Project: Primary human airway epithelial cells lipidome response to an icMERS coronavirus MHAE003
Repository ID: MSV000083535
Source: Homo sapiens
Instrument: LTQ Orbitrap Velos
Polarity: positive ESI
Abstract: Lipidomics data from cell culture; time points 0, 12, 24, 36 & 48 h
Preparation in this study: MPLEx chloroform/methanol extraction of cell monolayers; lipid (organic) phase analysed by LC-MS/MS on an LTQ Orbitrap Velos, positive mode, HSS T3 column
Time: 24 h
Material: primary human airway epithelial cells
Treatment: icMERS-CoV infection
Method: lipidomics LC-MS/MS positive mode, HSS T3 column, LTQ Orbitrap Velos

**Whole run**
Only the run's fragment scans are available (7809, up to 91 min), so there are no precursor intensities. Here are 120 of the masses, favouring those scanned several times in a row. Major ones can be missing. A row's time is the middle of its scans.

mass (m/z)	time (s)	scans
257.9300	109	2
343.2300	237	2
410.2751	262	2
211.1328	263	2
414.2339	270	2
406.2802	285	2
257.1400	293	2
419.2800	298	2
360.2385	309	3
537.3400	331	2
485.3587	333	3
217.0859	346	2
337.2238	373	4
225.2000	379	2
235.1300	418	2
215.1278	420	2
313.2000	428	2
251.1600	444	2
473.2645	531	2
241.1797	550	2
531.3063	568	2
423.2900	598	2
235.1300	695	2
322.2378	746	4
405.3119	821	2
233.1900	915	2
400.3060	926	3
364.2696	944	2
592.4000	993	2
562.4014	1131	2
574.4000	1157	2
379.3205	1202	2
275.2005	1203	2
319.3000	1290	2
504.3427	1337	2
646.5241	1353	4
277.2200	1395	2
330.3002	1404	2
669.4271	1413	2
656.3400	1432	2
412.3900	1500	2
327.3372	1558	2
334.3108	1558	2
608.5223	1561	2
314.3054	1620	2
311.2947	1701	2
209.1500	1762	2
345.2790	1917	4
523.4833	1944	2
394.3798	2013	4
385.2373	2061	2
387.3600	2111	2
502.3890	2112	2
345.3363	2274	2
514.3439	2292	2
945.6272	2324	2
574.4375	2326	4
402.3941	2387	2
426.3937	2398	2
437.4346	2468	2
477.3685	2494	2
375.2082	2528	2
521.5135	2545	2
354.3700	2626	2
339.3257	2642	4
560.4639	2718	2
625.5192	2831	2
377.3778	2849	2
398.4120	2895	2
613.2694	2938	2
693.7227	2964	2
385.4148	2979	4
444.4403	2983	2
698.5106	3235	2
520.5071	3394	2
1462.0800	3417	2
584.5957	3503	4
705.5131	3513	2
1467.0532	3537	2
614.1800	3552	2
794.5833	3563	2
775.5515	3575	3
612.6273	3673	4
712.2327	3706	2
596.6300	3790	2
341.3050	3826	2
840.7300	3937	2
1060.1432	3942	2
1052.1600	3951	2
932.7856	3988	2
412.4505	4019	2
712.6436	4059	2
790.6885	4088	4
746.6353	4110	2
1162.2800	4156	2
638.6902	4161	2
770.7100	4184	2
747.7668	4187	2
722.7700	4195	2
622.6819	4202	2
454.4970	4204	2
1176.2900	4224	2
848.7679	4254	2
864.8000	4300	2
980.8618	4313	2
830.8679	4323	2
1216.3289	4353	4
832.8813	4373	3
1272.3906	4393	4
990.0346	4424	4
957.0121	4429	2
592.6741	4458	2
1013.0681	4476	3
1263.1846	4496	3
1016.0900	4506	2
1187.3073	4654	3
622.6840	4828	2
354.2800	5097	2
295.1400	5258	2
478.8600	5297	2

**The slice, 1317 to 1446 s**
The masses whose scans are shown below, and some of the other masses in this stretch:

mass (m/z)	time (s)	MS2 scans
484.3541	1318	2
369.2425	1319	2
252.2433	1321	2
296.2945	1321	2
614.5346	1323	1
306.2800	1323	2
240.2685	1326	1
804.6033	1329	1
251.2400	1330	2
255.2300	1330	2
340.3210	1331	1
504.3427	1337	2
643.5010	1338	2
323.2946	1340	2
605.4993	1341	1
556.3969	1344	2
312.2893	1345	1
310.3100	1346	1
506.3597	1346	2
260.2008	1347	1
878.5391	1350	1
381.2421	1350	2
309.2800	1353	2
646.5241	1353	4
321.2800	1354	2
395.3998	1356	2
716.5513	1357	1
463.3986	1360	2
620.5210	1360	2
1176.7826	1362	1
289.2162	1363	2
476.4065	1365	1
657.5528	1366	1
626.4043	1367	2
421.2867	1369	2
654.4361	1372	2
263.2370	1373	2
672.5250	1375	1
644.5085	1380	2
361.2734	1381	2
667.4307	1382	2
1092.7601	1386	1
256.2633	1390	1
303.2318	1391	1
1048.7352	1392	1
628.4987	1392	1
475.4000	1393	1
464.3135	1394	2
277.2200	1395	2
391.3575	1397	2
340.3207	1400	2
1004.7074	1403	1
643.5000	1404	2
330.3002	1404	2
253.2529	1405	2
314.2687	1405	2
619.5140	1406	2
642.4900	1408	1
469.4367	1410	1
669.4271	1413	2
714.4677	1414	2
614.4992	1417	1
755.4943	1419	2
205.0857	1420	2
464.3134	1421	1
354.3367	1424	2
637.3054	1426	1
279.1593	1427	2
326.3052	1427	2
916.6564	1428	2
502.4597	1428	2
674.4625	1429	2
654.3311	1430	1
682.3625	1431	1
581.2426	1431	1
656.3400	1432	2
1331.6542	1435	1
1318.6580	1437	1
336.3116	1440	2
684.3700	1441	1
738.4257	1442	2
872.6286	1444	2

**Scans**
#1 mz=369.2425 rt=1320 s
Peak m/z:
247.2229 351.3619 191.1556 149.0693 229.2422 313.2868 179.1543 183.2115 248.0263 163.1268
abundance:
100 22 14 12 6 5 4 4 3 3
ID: The ion is C24H33O3+. This scan alone may not settle the call. Much of the strong signal is not assigned to this ion.

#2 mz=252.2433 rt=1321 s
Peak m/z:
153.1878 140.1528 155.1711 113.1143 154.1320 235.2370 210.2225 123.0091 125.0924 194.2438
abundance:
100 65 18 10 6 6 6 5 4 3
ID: The ion is C15H30N3+. This scan alone may not settle the call. Much of the strong signal is not assigned to this ion.

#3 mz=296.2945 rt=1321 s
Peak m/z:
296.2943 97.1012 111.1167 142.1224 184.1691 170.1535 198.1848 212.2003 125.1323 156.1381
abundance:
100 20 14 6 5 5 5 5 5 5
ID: C19H38NO+; most likely C19H37NO as [M+H]+. No structure assigned. (p = 0.96).
Peaks:
- 97.1012 = C7H13+ (loss of C12H25NO)
- 111.1167 = C8H15+ (loss of C11H23NO)
- 125.1323 = C9H17+ (loss of C10H21NO)
- 142.1224 = C8H16NO+ (loss of C11H22)
- 156.1381 = C9H18NO+ (loss of C10H20)
- 170.1535 = C10H20NO+ (loss of C9H18)
- 184.1691 = C11H22NO+ (loss of C8H16)
- 198.1848 = C12H24NO+ (loss of C7H14)
- 212.2003 = C13H26NO+ (loss of C6H12)
- 296.2943 = C19H38NO+ precursor

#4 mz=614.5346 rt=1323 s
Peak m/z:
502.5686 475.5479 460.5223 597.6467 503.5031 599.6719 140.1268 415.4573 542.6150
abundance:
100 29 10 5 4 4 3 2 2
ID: Reads as inorganic or metal-containing ion. This scan alone may not settle the call. (p = 0.69)

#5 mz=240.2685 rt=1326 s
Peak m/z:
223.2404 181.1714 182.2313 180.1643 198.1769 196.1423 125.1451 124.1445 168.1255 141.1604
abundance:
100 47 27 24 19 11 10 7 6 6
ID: Ion formula probably C16H34N+. Much of the strong signal is not assigned to this ion.

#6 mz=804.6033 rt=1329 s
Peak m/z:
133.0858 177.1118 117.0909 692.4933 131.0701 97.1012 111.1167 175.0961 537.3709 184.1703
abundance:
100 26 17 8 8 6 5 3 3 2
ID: [M+NH4]+ of C40H82O14; a weak lead is CCCCCCCCCCCCCCOCCOCCOCCOCCOCCOCCOCCOCCOCCOCCOCCOCCOCCO or something close to it. (p = 0.50).
Peaks:
- 97.1012 = C7H13+
- 111.1167 = C8H15+
- 117.0909 = C6H13O2+
- 131.0701 = C6H11O3+
- 133.0858 = C6H13O3+
- 177.1118 = C8H17O4+

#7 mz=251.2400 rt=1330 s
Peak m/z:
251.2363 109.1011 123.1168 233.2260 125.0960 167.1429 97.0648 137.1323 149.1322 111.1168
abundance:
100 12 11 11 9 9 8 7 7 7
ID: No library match. No formula scored well.

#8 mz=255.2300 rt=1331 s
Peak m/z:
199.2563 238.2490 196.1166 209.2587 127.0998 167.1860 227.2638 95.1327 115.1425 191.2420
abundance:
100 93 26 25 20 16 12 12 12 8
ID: Ion formula probably C16H31O2+. This scan alone may not settle the call. Much of the strong signal is not assigned to this ion.

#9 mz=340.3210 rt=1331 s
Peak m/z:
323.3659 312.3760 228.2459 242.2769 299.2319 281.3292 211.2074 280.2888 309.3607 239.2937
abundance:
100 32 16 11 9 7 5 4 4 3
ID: Ion formula probably C21H42NO2+.

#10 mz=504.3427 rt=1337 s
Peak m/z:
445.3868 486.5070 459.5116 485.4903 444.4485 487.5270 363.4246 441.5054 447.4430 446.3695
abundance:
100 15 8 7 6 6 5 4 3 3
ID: The ion is C24H52NNaO6P+. This scan alone may not settle the call. Much of the strong signal is not assigned to this ion.

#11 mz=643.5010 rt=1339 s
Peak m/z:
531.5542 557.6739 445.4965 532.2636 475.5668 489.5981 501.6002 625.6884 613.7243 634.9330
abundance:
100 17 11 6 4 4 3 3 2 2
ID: Reads as inorganic or metal-containing ion. This scan alone may not settle the call. (p = 0.78)

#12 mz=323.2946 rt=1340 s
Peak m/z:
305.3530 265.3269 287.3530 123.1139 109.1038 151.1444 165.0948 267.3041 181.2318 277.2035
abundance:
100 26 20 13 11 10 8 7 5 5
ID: The ion is C21H39O2+. This scan alone may not settle the call. Much of the strong signal is not assigned to this ion.

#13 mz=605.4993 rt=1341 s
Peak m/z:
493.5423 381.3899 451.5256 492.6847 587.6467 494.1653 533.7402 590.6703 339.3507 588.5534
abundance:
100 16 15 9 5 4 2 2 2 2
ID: Reads as inorganic or metal-containing ion. This scan alone may not settle the call. (p = 0.78)

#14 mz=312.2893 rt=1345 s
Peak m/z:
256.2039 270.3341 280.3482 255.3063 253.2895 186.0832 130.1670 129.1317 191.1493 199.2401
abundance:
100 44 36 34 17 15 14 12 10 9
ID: The ion is C19H38NO2+.

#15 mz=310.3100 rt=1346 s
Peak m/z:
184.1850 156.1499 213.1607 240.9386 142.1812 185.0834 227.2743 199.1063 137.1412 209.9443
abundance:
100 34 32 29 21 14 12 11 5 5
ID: Ion formula probably C20H40NO+. Much of the strong signal is not assigned to this ion.

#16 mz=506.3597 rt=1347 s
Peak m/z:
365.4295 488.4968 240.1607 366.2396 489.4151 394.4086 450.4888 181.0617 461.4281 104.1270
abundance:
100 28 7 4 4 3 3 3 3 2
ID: The ion is C26H53NO6P+. This scan alone may not settle the call.

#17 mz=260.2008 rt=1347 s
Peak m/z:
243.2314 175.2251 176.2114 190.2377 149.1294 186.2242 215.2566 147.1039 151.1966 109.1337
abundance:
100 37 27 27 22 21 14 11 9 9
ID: Ion formula probably C17H26NO+.

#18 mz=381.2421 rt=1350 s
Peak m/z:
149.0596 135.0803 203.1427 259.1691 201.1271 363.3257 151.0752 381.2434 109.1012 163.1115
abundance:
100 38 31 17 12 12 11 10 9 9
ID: Ion formula probably C25H33O3+. (p = 0.89).
Peaks:
- 109.1012 = C8H13+
- 135.0803 = C9H11O+
- 149.0596 = C9H9O2+
- 151.0752 = C9H11O2+
- 163.1115 = C11H15O+
- 201.1271 = C14H17O+ (loss of C11H16O2)
- 203.1427 = C14H19O+ (loss of C11H14O2)
- 259.1691 = C17H23O2+ (loss of C8H10O)
- 381.2434 = C25H33O3+ precursor

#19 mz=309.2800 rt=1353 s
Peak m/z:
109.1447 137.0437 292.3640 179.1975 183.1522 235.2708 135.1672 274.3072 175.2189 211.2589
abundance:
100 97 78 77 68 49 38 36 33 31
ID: The ion is C20H37O2+. This scan alone may not settle the call. Much of the strong signal is not assigned to this ion.

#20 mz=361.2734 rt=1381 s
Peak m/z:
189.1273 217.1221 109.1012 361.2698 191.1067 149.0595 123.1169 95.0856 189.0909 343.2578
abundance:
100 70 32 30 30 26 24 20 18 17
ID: The ion is C23H37O3+. (p = 0.98).
Peaks:
- 95.0856 = C7H11+
- 109.1012 = C8H13+
- 123.1169 = C9H15+
- 149.0595 = C9H9O2+
- 189.0909 = C12H13O2+ (loss of C11H24O)
- 189.1273 = C13H17O+ (loss of C10H20O2)
- 191.1067 = C12H15O2+ (loss of C11H22O)
- 217.1221 = C14H17O2+ (loss of C9H20O)
- 361.2698 = C23H37O3+ precursor

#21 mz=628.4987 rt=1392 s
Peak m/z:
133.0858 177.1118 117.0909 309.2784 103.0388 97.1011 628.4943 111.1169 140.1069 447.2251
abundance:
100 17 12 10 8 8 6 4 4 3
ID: C32H70NO10+; most likely C32H66O10 as [M+NH4]+. No structure assigned. (p = 0.97). Class: Organooxygen compounds.
Ranked candidates for C32H66O10 [M+NH4]+:
- CCCCCCCCCCCCCCOCCOCCOCCOCCOCCOCCOCCOCCOCCO: 50%
- not listed: 50%
Peaks:
- 97.1011 = C7H13+
- 103.0388 = C4H7O3+
- 111.1169 = C8H15+
- 117.0909 = C6H13O2+
- 133.0858 = C6H13O3+
- 177.1118 = C8H17O4+
- 309.2784 = C20H37O2+
- 628.4943 = C32H70NO10+ precursor

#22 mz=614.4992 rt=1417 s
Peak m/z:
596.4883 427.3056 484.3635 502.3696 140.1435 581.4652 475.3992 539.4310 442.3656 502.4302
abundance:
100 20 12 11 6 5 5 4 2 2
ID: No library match. No formula scored well. Mass differences fit H2O to 596.4883. Low-mass fragments fit 140.1435 C9H18N+.

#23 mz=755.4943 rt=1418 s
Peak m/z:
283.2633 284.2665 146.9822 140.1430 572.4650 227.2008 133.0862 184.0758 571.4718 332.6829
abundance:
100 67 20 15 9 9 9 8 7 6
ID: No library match. No formula scored well. Low-mass fragments fit 140.1430 C9H18N+, 133.0862 C6H13O3+.

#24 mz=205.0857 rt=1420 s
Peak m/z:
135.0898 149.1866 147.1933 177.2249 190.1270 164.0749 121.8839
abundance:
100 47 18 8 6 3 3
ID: The ion is C12H13O3+. This scan alone may not settle the call. Much of the strong signal is not assigned to this ion.

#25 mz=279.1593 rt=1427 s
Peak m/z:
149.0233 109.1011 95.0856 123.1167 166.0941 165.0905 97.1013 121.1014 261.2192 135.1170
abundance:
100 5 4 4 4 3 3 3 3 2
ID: C16H23O4+; most likely C16H22O4 as [M+H]+. No structure assigned. (p = 0.95).
Peaks:
- 95.0856 = C7H11+ (loss of C9H12O4)
- 109.1011 = C8H13+ (loss of C8H10O4)
- 123.1167 = C9H15+ (loss of C7H8O4)
- 149.0233 = C8H5O3+ (loss of C8H18O)

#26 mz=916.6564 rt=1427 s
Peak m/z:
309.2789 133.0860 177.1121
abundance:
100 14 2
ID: [M+NH4]+ of C46H90O16; probably CCCCCCCCC=CCCCCCCCC(=O)OCCOCCOCCOCCOCCOCCOCCOCCOCCOCCOCCOCCOCCOCCO or a near isomer. (p = 0.73).
Peaks:
- 133.0860 = C6H13O3+
- 309.2789 = C20H37O2+

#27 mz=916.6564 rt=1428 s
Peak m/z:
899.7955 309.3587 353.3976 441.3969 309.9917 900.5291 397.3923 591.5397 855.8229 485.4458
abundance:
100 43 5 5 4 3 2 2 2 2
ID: Ion formula probably C46H94NO16+. This scan alone may not settle the call. Much of the strong signal is not assigned to this ion.

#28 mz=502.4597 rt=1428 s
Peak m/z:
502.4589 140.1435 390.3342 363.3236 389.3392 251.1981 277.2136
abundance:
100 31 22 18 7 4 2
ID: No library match. Candidate ion formulas, none certain: C33H60NO2+, score 0.82. If right, neutral C33H59NO2, [M+H]+. Assuming C33H60NO2+: fragments: 390.3342 C25H44NO2+, 389.3392 C26H45O2+, 363.3236 C24H43O2+, 140.1435 C9H18N+.

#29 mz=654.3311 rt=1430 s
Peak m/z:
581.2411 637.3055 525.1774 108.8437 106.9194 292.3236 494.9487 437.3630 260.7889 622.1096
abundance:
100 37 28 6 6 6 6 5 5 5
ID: Ion formula probably C33H54NO8P2+. (p = 0.58).
Ranked candidates for C33H50O8P2 [M+NH4]+:
- CC(C)(C)c1ccc(OP2(=O)OCC3(CO2)COP(=O)(Oc2ccc(C(C)(C)C)cc2C(C)(C)C)OC3)c(C(C)(C)C)c1: 33%
- not listed: 67%
Peaks:
- 437.3630 = C27H49O4+
- 525.1774 = C25H35O8P2+ (loss of C8H19N)
- 581.2411 = C29H43O8P2+ (loss of C4H11N)
- 637.3055 = C33H51O8P2+ (loss of NH3)

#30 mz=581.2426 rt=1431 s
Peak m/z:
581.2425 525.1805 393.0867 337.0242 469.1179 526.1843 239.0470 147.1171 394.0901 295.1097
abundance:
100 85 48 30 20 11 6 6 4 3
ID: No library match. No formula scored well. Mass differences fit C4H8 to 525.1805. Low-mass fragments fit 147.1171 C11H15+.

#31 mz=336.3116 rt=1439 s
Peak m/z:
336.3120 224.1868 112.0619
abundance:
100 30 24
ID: [M+H]+ of C19H37N5; best candidate, uncertain: CC(C)(C)CC(C)(C)Nc1ncnc(NC(C)(C)CC(C)(C)C)n1. (p = 0.51).
Ranked candidates for C19H37N5 [M+H]+:
- CC(C)(C)CC(C)(C)Nc1ncnc(NC(C)(C)CC(C)(C)C)n1: 51%
- 2-N,4-N-bis(2-ethylhexyl)-1,3,5-triazine-2,4-diamine, CCCCC(CC)CNc1ncnc(NCC(CC)CCCC)n1: 6%
- CCC(C)(C)C(C)(C)Nc1ncnc(NC(C)(C)C(C)(C)CC)n1: 3%
- not listed: 40%
Peaks:
- 224.1868 = C11H22N5+ (loss of C8H16)
- 336.3120 = C19H38N5+ precursor

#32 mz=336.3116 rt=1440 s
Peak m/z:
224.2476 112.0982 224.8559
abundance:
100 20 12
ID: The ion is C19H38N5+. This scan alone may not settle the call. Much of the strong signal is not assigned to this ion.

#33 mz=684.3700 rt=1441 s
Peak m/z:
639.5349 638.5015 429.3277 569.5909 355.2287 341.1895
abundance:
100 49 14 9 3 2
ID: Reads as siloxane background ion. This scan alone may not settle the call. (p = 0.93)

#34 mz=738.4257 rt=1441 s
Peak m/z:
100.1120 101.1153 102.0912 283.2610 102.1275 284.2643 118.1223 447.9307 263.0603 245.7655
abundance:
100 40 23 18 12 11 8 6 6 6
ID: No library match. No formula scored well. Low-mass fragments fit 118.1223 C6H16NO+, 102.1275 C6H16N+, 100.1120 C6H14N+.

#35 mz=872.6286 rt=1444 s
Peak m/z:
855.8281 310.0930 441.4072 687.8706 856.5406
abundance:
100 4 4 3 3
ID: The ion is C44H90NO15+. This scan alone may not settle the call. Much of the strong signal is not assigned to this ion.

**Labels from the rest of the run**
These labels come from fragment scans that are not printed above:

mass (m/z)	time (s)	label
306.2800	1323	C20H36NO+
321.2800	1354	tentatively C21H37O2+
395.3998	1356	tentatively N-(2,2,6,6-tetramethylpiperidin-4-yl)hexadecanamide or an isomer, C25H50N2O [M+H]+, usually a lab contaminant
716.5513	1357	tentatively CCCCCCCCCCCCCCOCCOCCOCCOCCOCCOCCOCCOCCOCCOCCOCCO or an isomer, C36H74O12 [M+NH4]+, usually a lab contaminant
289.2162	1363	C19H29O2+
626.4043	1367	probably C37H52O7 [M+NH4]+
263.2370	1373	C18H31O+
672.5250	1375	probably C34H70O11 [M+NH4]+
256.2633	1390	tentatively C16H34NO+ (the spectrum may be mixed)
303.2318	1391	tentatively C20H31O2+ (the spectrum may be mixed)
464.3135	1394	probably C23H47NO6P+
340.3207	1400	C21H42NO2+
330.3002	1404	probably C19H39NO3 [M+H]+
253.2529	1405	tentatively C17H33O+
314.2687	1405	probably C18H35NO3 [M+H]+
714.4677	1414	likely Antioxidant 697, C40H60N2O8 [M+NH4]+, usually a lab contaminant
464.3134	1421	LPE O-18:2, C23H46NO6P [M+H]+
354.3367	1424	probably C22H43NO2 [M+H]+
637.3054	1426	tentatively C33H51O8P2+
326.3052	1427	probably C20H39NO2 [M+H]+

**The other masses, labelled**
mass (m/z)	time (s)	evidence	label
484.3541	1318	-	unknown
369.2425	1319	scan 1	probably C24H33O3+ (the spectrum may be mixed)
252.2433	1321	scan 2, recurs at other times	probably C15H30N3+ (the spectrum may be mixed) (perhaps background, or a peak's tail)
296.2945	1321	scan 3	probably C19H37NO [M+H]+
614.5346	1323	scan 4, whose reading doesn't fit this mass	unknown
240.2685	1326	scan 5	tentatively C16H34N+ (the spectrum may be mixed)
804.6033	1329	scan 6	tentatively CCCCCCCCCCCCCCOCCOCCOCCOCCOCCOCCOCCOCCOCCOCCOCCOCCOCCO or an isomer, C40H82O14 [M+NH4]+, usually a lab contaminant
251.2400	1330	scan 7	unknown
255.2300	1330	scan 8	tentatively C16H31O2+ (the spectrum may be mixed)
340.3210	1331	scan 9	tentatively C21H42NO2+
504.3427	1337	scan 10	probably C24H52NNaO6P+ (the spectrum may be mixed)
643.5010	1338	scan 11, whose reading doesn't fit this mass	unknown
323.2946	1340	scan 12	probably C21H39O2+ (the spectrum may be mixed)
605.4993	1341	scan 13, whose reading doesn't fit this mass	unknown
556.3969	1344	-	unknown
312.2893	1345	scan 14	probably C19H38NO2+
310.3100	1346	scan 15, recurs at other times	tentatively C20H40NO+ (the spectrum may be mixed) (perhaps background, or a peak's tail)
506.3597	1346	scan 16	probably C26H53NO6P+
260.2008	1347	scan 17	tentatively C17H26NO+
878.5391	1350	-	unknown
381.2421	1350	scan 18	tentatively C25H33O3+
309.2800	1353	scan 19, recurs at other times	probably C20H37O2+ (the spectrum may be mixed) (perhaps background, or a peak's tail)
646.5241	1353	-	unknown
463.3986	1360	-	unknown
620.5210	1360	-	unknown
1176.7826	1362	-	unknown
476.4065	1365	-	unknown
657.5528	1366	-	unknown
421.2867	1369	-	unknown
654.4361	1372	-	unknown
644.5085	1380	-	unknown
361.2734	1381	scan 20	C23H37O3+
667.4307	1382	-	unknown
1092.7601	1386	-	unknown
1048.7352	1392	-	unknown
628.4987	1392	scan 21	probably C32H66O10 [M+NH4]+
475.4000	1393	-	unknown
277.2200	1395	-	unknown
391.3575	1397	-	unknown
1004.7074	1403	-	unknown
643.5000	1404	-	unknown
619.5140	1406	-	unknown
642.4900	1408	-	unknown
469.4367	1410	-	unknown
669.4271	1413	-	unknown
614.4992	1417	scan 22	unknown
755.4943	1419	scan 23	unknown
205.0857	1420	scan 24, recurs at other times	probably C12H13O3+ (the spectrum may be mixed) (perhaps background, or a peak's tail)
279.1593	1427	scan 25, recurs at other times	probably C16H22O4 [M+H]+ (perhaps background, or a peak's tail)
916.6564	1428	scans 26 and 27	likely CCCCCCCCC=CCCCCCCCC(=O)OCCOCCOCCOCCOCCOCCOCCOCCOCCOCCOCCOCCOCCOCCO or an isomer, C46H90O16 [M+NH4]+, usually a lab contaminant
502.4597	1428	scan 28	unknown
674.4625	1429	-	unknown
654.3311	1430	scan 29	tentatively C33H54NO8P2+
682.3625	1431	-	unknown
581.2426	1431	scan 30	unknown
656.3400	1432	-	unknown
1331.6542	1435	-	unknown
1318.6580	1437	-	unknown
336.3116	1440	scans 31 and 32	tentatively CC(C)(C)CC(C)(C)Nc1ncnc(NC(C)(C)CC(C)(C)C)n1, C19H37N5 [M+H]+, usually a lab contaminant
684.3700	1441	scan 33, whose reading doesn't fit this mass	unknown
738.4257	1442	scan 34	unknown
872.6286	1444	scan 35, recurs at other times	probably C44H90NO15+ (the spectrum may be mixed) (perhaps background, or a peak's tail)